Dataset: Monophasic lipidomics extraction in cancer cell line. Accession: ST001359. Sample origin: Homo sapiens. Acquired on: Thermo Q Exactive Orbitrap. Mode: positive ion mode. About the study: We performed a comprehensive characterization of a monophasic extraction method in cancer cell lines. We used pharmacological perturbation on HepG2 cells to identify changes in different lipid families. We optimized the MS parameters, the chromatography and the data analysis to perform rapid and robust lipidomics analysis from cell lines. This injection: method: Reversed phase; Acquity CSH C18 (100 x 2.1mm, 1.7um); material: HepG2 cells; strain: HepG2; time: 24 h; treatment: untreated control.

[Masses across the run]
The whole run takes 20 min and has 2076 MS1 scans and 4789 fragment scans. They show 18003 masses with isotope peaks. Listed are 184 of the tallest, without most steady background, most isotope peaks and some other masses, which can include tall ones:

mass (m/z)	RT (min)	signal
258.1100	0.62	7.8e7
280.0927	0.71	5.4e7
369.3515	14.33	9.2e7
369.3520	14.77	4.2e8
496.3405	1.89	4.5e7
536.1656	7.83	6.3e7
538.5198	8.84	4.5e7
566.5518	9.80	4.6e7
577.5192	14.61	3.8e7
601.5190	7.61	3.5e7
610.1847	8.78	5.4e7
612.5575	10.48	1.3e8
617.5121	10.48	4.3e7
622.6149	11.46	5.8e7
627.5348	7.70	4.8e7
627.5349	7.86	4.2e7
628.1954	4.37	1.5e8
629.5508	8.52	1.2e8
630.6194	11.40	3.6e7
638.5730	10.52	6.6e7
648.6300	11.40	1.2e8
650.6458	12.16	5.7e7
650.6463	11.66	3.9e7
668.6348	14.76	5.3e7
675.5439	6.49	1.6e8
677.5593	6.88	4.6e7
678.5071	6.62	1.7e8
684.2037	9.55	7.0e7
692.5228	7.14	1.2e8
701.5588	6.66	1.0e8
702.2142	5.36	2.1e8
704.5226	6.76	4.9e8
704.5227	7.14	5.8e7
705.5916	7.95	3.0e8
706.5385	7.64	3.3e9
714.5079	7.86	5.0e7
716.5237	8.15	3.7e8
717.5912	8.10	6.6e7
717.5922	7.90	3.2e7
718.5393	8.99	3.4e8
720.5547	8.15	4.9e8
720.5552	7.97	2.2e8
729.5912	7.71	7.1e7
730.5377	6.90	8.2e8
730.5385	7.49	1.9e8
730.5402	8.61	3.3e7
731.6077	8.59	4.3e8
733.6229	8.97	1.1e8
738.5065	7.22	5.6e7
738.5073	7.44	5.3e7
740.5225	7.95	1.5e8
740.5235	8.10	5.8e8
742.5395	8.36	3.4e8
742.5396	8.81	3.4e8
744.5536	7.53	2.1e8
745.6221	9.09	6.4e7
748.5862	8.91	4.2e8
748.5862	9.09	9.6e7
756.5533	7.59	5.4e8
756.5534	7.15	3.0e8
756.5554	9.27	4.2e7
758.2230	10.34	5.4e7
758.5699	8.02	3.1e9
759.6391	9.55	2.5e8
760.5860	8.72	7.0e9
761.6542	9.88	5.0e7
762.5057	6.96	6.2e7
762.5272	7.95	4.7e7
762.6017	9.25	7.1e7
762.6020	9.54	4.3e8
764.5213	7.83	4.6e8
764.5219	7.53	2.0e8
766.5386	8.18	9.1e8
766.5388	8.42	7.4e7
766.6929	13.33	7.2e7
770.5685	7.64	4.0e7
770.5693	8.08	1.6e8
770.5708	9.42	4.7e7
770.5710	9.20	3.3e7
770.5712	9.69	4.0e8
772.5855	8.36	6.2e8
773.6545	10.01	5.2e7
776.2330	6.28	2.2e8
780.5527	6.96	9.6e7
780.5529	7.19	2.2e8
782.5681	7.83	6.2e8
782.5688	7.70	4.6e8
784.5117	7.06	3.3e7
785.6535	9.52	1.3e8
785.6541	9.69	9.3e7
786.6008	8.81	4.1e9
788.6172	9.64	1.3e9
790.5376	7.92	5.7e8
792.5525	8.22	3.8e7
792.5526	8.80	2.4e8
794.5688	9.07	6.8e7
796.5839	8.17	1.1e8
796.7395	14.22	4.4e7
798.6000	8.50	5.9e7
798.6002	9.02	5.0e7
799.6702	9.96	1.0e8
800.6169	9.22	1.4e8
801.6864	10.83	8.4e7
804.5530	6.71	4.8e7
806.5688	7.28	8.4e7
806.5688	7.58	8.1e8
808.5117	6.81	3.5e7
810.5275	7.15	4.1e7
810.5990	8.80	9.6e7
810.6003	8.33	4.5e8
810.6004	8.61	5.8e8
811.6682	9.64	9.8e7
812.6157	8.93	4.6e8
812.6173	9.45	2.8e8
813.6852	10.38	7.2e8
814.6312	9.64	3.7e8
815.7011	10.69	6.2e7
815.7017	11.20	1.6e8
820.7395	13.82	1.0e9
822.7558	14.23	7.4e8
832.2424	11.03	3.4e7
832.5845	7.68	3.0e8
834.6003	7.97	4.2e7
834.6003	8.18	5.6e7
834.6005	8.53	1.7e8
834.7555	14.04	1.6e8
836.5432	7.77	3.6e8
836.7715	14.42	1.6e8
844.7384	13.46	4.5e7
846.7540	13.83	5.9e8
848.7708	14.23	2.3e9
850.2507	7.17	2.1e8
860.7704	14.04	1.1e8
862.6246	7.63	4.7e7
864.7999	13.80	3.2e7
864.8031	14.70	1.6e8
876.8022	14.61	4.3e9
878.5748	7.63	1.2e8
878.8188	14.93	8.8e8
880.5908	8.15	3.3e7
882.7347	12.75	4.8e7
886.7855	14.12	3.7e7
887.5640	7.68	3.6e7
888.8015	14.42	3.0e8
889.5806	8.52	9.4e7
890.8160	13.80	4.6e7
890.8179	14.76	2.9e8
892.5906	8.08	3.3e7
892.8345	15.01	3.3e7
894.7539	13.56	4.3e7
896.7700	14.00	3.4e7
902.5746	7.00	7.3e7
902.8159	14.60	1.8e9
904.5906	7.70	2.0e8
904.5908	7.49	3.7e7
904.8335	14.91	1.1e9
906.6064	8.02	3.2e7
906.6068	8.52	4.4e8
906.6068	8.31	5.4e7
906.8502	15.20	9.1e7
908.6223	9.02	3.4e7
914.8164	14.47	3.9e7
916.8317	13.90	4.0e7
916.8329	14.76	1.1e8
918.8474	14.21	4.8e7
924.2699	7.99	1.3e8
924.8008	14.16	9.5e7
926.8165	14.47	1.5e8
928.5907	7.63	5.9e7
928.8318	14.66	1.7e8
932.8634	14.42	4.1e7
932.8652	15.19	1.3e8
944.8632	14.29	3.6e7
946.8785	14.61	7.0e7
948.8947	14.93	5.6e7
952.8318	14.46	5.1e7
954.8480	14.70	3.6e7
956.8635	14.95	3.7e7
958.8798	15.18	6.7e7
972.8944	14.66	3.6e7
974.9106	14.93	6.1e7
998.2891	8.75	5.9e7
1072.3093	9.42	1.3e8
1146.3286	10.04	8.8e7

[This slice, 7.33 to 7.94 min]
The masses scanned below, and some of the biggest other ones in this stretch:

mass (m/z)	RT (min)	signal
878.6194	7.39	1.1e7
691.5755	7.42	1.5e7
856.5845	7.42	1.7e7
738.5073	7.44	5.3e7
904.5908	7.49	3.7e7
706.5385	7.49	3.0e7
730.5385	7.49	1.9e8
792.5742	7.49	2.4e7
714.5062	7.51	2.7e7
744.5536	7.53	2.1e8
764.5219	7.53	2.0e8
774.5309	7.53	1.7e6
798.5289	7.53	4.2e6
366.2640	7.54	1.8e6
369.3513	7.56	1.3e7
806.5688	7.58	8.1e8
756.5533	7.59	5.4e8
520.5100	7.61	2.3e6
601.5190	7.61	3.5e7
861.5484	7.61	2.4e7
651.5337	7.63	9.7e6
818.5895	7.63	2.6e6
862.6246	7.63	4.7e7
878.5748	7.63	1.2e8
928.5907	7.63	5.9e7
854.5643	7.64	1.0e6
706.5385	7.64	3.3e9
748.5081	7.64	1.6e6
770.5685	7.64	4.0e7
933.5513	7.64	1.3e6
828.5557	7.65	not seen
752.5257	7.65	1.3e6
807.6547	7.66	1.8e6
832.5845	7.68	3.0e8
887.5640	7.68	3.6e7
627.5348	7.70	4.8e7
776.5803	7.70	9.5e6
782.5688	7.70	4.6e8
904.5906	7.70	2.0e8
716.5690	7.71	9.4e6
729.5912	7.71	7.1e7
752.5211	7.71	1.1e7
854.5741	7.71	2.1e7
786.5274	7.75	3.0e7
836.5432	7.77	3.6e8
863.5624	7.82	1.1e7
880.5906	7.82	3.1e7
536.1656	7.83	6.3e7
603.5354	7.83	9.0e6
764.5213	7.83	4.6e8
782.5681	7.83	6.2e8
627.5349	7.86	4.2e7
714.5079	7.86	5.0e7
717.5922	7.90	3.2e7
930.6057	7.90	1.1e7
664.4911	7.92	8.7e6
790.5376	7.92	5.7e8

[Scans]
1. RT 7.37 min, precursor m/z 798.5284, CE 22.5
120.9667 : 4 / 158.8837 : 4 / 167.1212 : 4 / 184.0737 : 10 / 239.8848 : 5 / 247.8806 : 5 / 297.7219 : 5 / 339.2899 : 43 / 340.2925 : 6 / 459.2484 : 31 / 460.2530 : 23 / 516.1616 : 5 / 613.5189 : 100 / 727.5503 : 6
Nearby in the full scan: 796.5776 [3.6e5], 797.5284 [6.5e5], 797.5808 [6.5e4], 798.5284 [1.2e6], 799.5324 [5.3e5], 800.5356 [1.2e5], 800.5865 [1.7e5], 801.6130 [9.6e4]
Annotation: phosphatidylserine; PS 37:4; C43H76NO10P; [M+H]+. Sum composition; the individual chains are not resolved.
Peak assignments: 613.5189: C40H69O4+; 459.2484: C23H40O7P+; 339.2899: C21H39O3+

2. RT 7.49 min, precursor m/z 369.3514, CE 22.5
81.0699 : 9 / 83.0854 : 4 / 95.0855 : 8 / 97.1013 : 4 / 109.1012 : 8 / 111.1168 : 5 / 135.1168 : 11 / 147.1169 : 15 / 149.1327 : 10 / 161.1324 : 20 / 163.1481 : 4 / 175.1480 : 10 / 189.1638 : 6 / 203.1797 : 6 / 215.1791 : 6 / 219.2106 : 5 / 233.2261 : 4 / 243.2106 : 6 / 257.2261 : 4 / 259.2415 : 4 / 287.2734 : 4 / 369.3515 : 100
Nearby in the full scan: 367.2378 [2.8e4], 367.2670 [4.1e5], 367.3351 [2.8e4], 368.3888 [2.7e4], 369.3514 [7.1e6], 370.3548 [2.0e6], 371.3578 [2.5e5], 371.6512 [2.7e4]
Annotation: The ion is C27H45+. Estimated probability 1.00. Likely class: Steroids and steroid derivatives.
Peak assignments: 369.3515: C27H45+ (precursor); 287.2734: C21H35+ loss of C6H10; 259.2415: C19H31+; 257.2261: C19H29+; 243.2106: C18H27+; 233.2261: C17H29+; 219.2106: C16H27+; 215.1791: C16H23+; 203.1797: C15H23+; 189.1638: C14H21+; 175.1480: C13H19+; 163.1481: C12H19+; 161.1324: C12H17+; 149.1327: C11H17+; 147.1169: C11H15+; 135.1168: C10H15+; 111.1168: C8H15+; 109.1012: C8H13+; 97.1013: C7H13+; 95.0855: C7H11+; 83.0854: C6H11+; 81.0699: C6H9+

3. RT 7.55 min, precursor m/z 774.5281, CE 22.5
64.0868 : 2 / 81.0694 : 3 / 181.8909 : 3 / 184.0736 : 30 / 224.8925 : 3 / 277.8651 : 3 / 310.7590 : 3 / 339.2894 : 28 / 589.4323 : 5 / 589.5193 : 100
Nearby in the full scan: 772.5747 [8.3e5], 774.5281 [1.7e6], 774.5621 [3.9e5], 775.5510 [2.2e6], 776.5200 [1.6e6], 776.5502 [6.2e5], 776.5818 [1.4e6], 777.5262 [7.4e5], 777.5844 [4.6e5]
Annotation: Fragments are those of a phosphatidylserine. Mass fits PS 35:2, C41H76NO10P, as [M+H]+.
Peak assignments: 589.5193: C38H69O4+; 339.2894: C21H39O3+

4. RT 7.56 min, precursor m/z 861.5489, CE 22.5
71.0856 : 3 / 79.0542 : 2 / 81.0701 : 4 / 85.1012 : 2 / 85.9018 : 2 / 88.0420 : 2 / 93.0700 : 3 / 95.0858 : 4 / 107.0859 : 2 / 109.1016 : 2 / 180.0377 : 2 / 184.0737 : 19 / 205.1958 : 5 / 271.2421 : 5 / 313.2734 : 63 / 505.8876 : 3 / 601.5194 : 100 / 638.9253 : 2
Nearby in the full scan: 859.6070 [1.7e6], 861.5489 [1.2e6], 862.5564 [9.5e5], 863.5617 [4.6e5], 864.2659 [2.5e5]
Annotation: Ion C45H82O13P+, likely [M+H]+ of C45H81O13P; structure open. Estimated probability 0.97. Likely class: Glycerophospholipids.
Peak assignments: 601.5194: C39H69O4+; 313.2734: C19H37O3+; 271.2421: C20H31+; 205.1958: C15H25+; 95.0858: C7H11+

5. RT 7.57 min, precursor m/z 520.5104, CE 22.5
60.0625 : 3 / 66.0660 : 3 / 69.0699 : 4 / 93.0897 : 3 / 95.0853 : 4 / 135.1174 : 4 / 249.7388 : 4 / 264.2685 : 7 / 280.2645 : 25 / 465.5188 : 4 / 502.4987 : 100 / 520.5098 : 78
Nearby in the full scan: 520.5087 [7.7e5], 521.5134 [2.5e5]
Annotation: The ion is C34H66NO2+. Estimated probability 0.97.
Peak assignments: 520.5098: C34H66NO2+ (precursor); 502.4987: C34H64NO+ loss of H2O; 280.2645: C18H34NO+; 264.2685: C18H34N+; 69.0699: C5H9+

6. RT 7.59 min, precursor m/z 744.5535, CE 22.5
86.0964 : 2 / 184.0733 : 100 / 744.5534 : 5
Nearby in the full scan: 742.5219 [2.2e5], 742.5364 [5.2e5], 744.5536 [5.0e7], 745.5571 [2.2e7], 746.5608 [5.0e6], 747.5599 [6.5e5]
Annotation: Ion C41H79NO8P+, likely [M+H]+ of C41H78NO8P; structure open. Estimated probability 0.89. Likely class: Glycerophospholipids.
Peak assignments: 744.5534: C41H79NO8P+ (precursor); 184.0733: C5H15NO4P+

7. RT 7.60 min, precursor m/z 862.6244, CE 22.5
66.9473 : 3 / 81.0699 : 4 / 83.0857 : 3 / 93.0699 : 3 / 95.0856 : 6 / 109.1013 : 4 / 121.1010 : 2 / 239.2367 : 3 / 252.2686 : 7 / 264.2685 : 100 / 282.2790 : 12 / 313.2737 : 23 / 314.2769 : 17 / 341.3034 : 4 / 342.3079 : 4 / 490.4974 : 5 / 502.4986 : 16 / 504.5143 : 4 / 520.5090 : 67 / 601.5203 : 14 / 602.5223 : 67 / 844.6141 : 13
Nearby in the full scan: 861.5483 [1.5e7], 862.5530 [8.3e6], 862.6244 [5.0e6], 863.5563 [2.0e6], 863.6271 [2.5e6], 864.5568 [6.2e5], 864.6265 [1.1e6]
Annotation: Ion C46H88NO13+, likely [M+H]+ of C46H87NO13; structure open. Estimated probability 0.92.
Peak assignments: 844.6141: C46H86NO12+ loss of H2O; 520.5090: C34H66NO2+; 502.4986: C34H64NO+; 490.4974: C33H64NO+; 341.3034: C21H41O3+; 313.2737: C19H37O3+; 282.2790: C18H36NO+; 264.2685: C18H34N+; 252.2686: C17H34N+; 95.0856: C7H11+

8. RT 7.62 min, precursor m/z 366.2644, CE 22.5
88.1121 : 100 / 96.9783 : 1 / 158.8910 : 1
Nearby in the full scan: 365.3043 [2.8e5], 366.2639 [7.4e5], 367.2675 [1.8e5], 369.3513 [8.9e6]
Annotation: The ion is C21H36NO4+. Estimated probability 0.96.
Peak assignments: 88.1121: C5H14N+
Ranked candidates for C21H32O4 [M+NH4]+: CC(=O)C1(O)CCC2C3CCC4CC(O)CCC4(C)C3C(=O)CC21C 0.11; not listed 0.89

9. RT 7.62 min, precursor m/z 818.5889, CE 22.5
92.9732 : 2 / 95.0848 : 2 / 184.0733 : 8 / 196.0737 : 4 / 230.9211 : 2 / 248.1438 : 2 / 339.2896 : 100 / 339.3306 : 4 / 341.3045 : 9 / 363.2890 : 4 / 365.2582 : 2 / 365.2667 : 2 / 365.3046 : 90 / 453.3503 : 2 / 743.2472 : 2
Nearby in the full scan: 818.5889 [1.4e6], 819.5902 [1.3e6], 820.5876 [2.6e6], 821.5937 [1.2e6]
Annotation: Tentative composition C44H85NO10P+.
Peak assignments: 365.3046: C23H41O3+; 341.3045: C21H41O3+; 339.2896: C21H39O3+; 196.0737: C6H15NO4P+; 184.0733: C5H15NO4P+

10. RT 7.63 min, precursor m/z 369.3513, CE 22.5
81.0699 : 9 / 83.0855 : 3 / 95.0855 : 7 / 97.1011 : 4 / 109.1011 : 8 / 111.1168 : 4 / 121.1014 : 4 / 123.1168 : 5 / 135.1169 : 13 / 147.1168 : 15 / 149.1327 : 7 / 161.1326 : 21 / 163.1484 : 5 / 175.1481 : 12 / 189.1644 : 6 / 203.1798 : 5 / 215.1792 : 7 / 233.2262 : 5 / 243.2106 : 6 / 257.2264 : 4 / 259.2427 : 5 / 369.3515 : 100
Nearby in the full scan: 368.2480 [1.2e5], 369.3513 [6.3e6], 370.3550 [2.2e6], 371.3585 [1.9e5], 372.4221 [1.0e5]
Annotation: The ion is C27H45+. Estimated probability 1.00.
Peak assignments: 369.3515: C27H45+ (precursor); 259.2427: C19H31+; 257.2264: C19H29+; 243.2106: C18H27+; 233.2262: C17H29+; 215.1792: C16H23+; 203.1798: C15H23+; 189.1644: C14H21+; 175.1481: C13H19+; 163.1484: C12H19+; 161.1326: C12H17+; 149.1327: C11H17+; 147.1168: C11H15+; 135.1169: C10H15+; 123.1168: C9H15+; 121.1014: C9H13+; 111.1168: C8H15+; 109.1011: C8H13+; 97.1011: C7H13+; 95.0855: C7H11+; 83.0855: C6H11+; 81.0699: C6H9+

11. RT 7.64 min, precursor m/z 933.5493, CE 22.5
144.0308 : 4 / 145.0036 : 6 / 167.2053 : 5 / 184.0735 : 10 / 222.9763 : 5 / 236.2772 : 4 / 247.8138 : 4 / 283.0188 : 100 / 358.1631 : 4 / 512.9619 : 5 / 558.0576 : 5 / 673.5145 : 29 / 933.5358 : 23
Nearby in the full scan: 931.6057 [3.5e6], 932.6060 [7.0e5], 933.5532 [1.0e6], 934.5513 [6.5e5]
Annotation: Likely the lipid PI 40:6 (C49H83O13P, [M+Na]+). This ion alone may not settle the call. Estimated probability 0.76.
Peak assignments: 933.5358: C49H83NaO13P+ (precursor); 283.0188: C6H13NaO9P+; 222.9763: C7H5NaO5P+

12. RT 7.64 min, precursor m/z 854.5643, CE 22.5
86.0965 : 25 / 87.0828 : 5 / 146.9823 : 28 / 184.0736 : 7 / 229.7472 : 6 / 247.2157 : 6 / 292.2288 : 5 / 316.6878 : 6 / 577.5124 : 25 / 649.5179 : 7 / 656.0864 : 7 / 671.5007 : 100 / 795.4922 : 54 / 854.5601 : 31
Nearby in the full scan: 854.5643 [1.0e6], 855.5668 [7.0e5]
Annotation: Likely the lipid PC 40:7 (C48H82NO8P, [M+Na]+). This ion alone may not settle the call. Estimated probability 0.81.
Peak assignments: 854.5601: C48H82NNaO8P+ (precursor); 795.4922: C45H73NaO8P+ loss of C3H9N; 146.9823: C2H5NaO4P+; 86.0965: C5H12N+

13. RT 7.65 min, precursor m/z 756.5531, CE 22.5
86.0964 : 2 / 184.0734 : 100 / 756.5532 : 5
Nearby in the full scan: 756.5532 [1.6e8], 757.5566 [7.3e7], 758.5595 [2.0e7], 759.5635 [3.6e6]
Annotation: Ion C42H79NO8P+, likely [M+H]+ of C42H78NO8P; structure open. Estimated probability 0.88.
Peak assignments: 756.5532: C42H79NO8P+ (precursor); 184.0734: C5H15NO4P+

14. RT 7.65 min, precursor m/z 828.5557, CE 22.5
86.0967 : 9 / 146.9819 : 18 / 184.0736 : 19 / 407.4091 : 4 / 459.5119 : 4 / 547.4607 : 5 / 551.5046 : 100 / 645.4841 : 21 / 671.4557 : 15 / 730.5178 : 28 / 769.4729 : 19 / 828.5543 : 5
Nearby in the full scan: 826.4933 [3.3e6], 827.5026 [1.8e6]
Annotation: Likely the lipid PC 38:6 (C46H80NO8P, [M+Na]+). This ion alone may not settle the call. Estimated probability 0.76.
Peak assignments: 828.5543: C46H80NNaO8P+ (precursor); 551.5046: C35H67O4+; 146.9819: C2H5NaO4P+; 86.0967: C5H12N+

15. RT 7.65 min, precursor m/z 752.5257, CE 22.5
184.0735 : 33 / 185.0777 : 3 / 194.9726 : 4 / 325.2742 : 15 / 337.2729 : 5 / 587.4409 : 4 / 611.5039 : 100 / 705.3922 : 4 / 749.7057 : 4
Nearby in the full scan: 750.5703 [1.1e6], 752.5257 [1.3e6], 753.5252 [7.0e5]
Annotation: The ion is C42H75NO8P+. Estimated probability 1.00.
Peak assignments: 611.5039: C40H67O4+; 337.2729: C21H37O3+; 325.2742: C20H37O3+; 184.0735: C5H15NO4P+

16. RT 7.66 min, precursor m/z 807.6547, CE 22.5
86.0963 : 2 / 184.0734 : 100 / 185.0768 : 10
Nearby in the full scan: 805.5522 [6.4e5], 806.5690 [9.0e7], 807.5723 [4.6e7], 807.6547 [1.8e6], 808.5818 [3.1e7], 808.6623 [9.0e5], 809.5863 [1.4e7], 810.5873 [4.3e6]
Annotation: The ion is C44H92N2O8P+. Estimated probability 1.00. Likely class: Glycerophospholipids.
Peak assignments: 184.0734: C5H15NO4P+

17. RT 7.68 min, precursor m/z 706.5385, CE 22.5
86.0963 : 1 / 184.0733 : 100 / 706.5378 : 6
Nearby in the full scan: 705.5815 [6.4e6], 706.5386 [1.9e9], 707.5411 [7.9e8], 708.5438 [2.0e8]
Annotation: Lipid PC 30:0 (C38H76NO8P, [M+H]+); chains and positions are not fixed. Estimated probability 0.93.
Peak assignments: 706.5378: C38H77NO8P+ (precursor); 184.0733: C5H15NO4P+

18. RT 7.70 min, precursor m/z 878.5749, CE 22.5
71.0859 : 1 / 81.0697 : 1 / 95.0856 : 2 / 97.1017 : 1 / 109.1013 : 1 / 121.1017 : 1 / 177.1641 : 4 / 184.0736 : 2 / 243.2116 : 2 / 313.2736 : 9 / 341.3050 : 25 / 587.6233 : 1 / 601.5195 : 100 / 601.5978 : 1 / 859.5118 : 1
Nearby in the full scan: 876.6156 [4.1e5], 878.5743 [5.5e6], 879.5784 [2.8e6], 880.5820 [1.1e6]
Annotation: Appears at about the same time as scan 4, and the two masses fit one molecule, C45H81O13P, as [M+H]+ there and [M+NH4]+ here. Fragments are those of a phosphatidylinositol. Mass fits PI 36:3, C45H81O13P, as [M+NH4]+.
Peak assignments: 601.5195: C39H69O4+; 341.3050: C21H41O3+; 313.2736: C19H37O3+

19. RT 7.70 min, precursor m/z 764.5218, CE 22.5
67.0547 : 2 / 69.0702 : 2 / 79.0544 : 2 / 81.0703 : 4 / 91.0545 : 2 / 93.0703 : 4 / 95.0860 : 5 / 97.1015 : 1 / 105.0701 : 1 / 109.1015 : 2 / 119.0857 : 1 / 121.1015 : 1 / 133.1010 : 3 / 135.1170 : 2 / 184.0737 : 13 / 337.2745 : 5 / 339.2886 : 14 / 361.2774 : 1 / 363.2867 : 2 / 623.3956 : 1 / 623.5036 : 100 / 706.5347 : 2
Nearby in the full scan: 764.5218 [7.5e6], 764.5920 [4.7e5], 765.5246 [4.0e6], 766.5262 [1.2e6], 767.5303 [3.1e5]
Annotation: The ion is C43H75NO8P+. Estimated probability 0.98. Likely class: Glycerophospholipids. This scan alone may not settle the call.
Peak assignments: 623.5036: C41H67O4+; 339.2886: C21H39O3+; 337.2745: C21H37O3+; 184.0737: C5H15NO4P+; 95.0860: C7H11+

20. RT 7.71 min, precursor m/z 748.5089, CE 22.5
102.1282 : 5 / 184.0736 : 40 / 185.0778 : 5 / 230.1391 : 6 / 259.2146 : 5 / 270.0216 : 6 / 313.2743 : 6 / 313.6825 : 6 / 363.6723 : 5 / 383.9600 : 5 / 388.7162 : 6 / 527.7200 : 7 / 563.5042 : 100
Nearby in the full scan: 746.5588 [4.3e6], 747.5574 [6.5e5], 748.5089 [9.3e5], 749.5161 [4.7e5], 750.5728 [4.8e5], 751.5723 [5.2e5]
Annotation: Lipid: PS 33:1 (C39H74NO10P, [M+H]+).
Peak assignments: 563.5042: C36H67O4+; 313.2743: C19H37O3+; 230.1391: C11H20NO4+; 102.1282: C6H16N+

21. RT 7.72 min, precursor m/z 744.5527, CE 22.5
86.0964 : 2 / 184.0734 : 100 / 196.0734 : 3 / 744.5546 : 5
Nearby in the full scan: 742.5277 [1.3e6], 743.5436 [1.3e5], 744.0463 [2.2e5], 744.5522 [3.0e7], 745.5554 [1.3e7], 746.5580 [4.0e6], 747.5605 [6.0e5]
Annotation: Tentative composition C41H79NO8P+.
Peak assignments: 744.5546: C41H79NO8P+ (precursor); 184.0734: C5H15NO4P+

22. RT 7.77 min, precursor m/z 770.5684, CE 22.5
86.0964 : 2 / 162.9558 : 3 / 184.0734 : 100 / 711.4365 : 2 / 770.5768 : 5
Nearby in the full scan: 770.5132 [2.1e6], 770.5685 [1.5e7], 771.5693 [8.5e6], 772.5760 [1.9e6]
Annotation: Tentative composition C43H81NO8P+.
Peak assignments: 770.5768: C43H81NO8P+ (precursor); 184.0734: C5H15NO4P+

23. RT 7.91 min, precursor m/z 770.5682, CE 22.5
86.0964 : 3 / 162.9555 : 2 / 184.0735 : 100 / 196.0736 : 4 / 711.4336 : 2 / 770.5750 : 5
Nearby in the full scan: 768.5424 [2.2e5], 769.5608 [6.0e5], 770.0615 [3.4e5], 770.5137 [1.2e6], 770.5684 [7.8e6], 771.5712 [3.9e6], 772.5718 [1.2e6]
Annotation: Tentative composition C43H81NO8P+. Estimated probability 0.81.
Peak assignments: 770.5750: C43H81NO8P+ (precursor); 184.0735: C5H15NO4P+

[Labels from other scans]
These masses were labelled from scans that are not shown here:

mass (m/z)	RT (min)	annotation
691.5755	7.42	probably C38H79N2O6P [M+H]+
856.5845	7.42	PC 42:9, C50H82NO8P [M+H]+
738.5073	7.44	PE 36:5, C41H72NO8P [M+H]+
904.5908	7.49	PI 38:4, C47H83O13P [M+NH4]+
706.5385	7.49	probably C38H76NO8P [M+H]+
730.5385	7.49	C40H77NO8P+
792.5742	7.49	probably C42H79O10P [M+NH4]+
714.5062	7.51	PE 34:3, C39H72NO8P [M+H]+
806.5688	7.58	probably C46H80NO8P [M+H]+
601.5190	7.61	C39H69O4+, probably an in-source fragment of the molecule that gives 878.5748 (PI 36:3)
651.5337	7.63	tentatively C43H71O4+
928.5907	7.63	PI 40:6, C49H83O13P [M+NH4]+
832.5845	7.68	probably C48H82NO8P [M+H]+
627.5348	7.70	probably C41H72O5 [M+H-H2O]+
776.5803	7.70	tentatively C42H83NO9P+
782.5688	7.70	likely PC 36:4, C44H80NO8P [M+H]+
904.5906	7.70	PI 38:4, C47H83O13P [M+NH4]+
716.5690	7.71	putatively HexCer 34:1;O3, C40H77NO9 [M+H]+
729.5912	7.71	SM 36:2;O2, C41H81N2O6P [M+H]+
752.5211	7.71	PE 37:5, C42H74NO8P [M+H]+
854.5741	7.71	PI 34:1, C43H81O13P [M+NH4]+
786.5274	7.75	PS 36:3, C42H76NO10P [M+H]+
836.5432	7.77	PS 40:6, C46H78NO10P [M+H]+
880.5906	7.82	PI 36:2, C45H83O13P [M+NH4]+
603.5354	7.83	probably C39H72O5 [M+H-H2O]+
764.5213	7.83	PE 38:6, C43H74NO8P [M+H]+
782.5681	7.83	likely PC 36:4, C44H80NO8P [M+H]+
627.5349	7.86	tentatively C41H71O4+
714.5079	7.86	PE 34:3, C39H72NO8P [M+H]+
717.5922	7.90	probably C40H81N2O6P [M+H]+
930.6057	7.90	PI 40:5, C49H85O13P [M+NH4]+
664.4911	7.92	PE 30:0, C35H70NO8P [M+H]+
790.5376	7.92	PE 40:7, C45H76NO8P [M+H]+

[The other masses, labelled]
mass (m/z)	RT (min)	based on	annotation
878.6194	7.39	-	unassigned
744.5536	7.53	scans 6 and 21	probably C41H78NO8P [M+H]+
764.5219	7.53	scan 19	probably C43H75NO8P+
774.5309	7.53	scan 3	PS 35:2, C41H76NO10P [M+H]+
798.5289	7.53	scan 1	PS 37:4, C43H76NO10P [M+H]+
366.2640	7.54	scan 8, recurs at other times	C21H36NO4+ (perhaps background, or a peak's tail)
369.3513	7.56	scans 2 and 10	C27H45+
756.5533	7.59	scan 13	probably C42H78NO8P [M+H]+
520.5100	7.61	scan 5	C34H66NO2+
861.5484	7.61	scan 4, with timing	probably [M+H]+ of the molecule that gives 878.5748 (PI 36:3)
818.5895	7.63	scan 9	tentatively C44H85NO10P+
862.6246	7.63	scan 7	probably C46H87NO13 [M+H]+
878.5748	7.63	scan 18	PI 36:3, C45H81O13P [M+NH4]+
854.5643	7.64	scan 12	likely PC 40:7, C48H82NO8P [M+Na]+
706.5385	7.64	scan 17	PC 30:0, C38H76NO8P [M+H]+
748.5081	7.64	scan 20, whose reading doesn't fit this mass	unassigned
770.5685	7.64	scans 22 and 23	tentatively C43H81NO8P+
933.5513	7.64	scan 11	likely PI 40:6, C49H83O13P [M+Na]+
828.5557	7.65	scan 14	likely PC 38:6, C46H80NO8P [M+Na]+ (not in the survey scan, so doubtful)
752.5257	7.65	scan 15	C42H75NO8P+
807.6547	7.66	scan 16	C44H92N2O8P+
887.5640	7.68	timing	probably [M+H]+ of the molecule that gives 904.5906 (PI 38:4)
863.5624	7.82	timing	probably [M+H]+ of the molecule that gives 880.5906 (PI 36:2)
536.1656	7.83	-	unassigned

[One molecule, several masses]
- At 7.63 min, 3 masses probably come from one molecule, PI 36:3 (C45H81O13P): 878.5748 [M+NH4]+, 861.5484 [M+H]+ and 601.5190 fragment.
- At 7.70 min, 2 masses probably come from one molecule, PI 38:4 (C47H83O13P): 904.5906 [M+NH4]+ and 887.5640 [M+H]+.
- At 7.82 min, 2 masses probably come from one molecule, PI 36:2 (C45H83O13P): 880.5906 [M+NH4]+ and 863.5624 [M+H]+.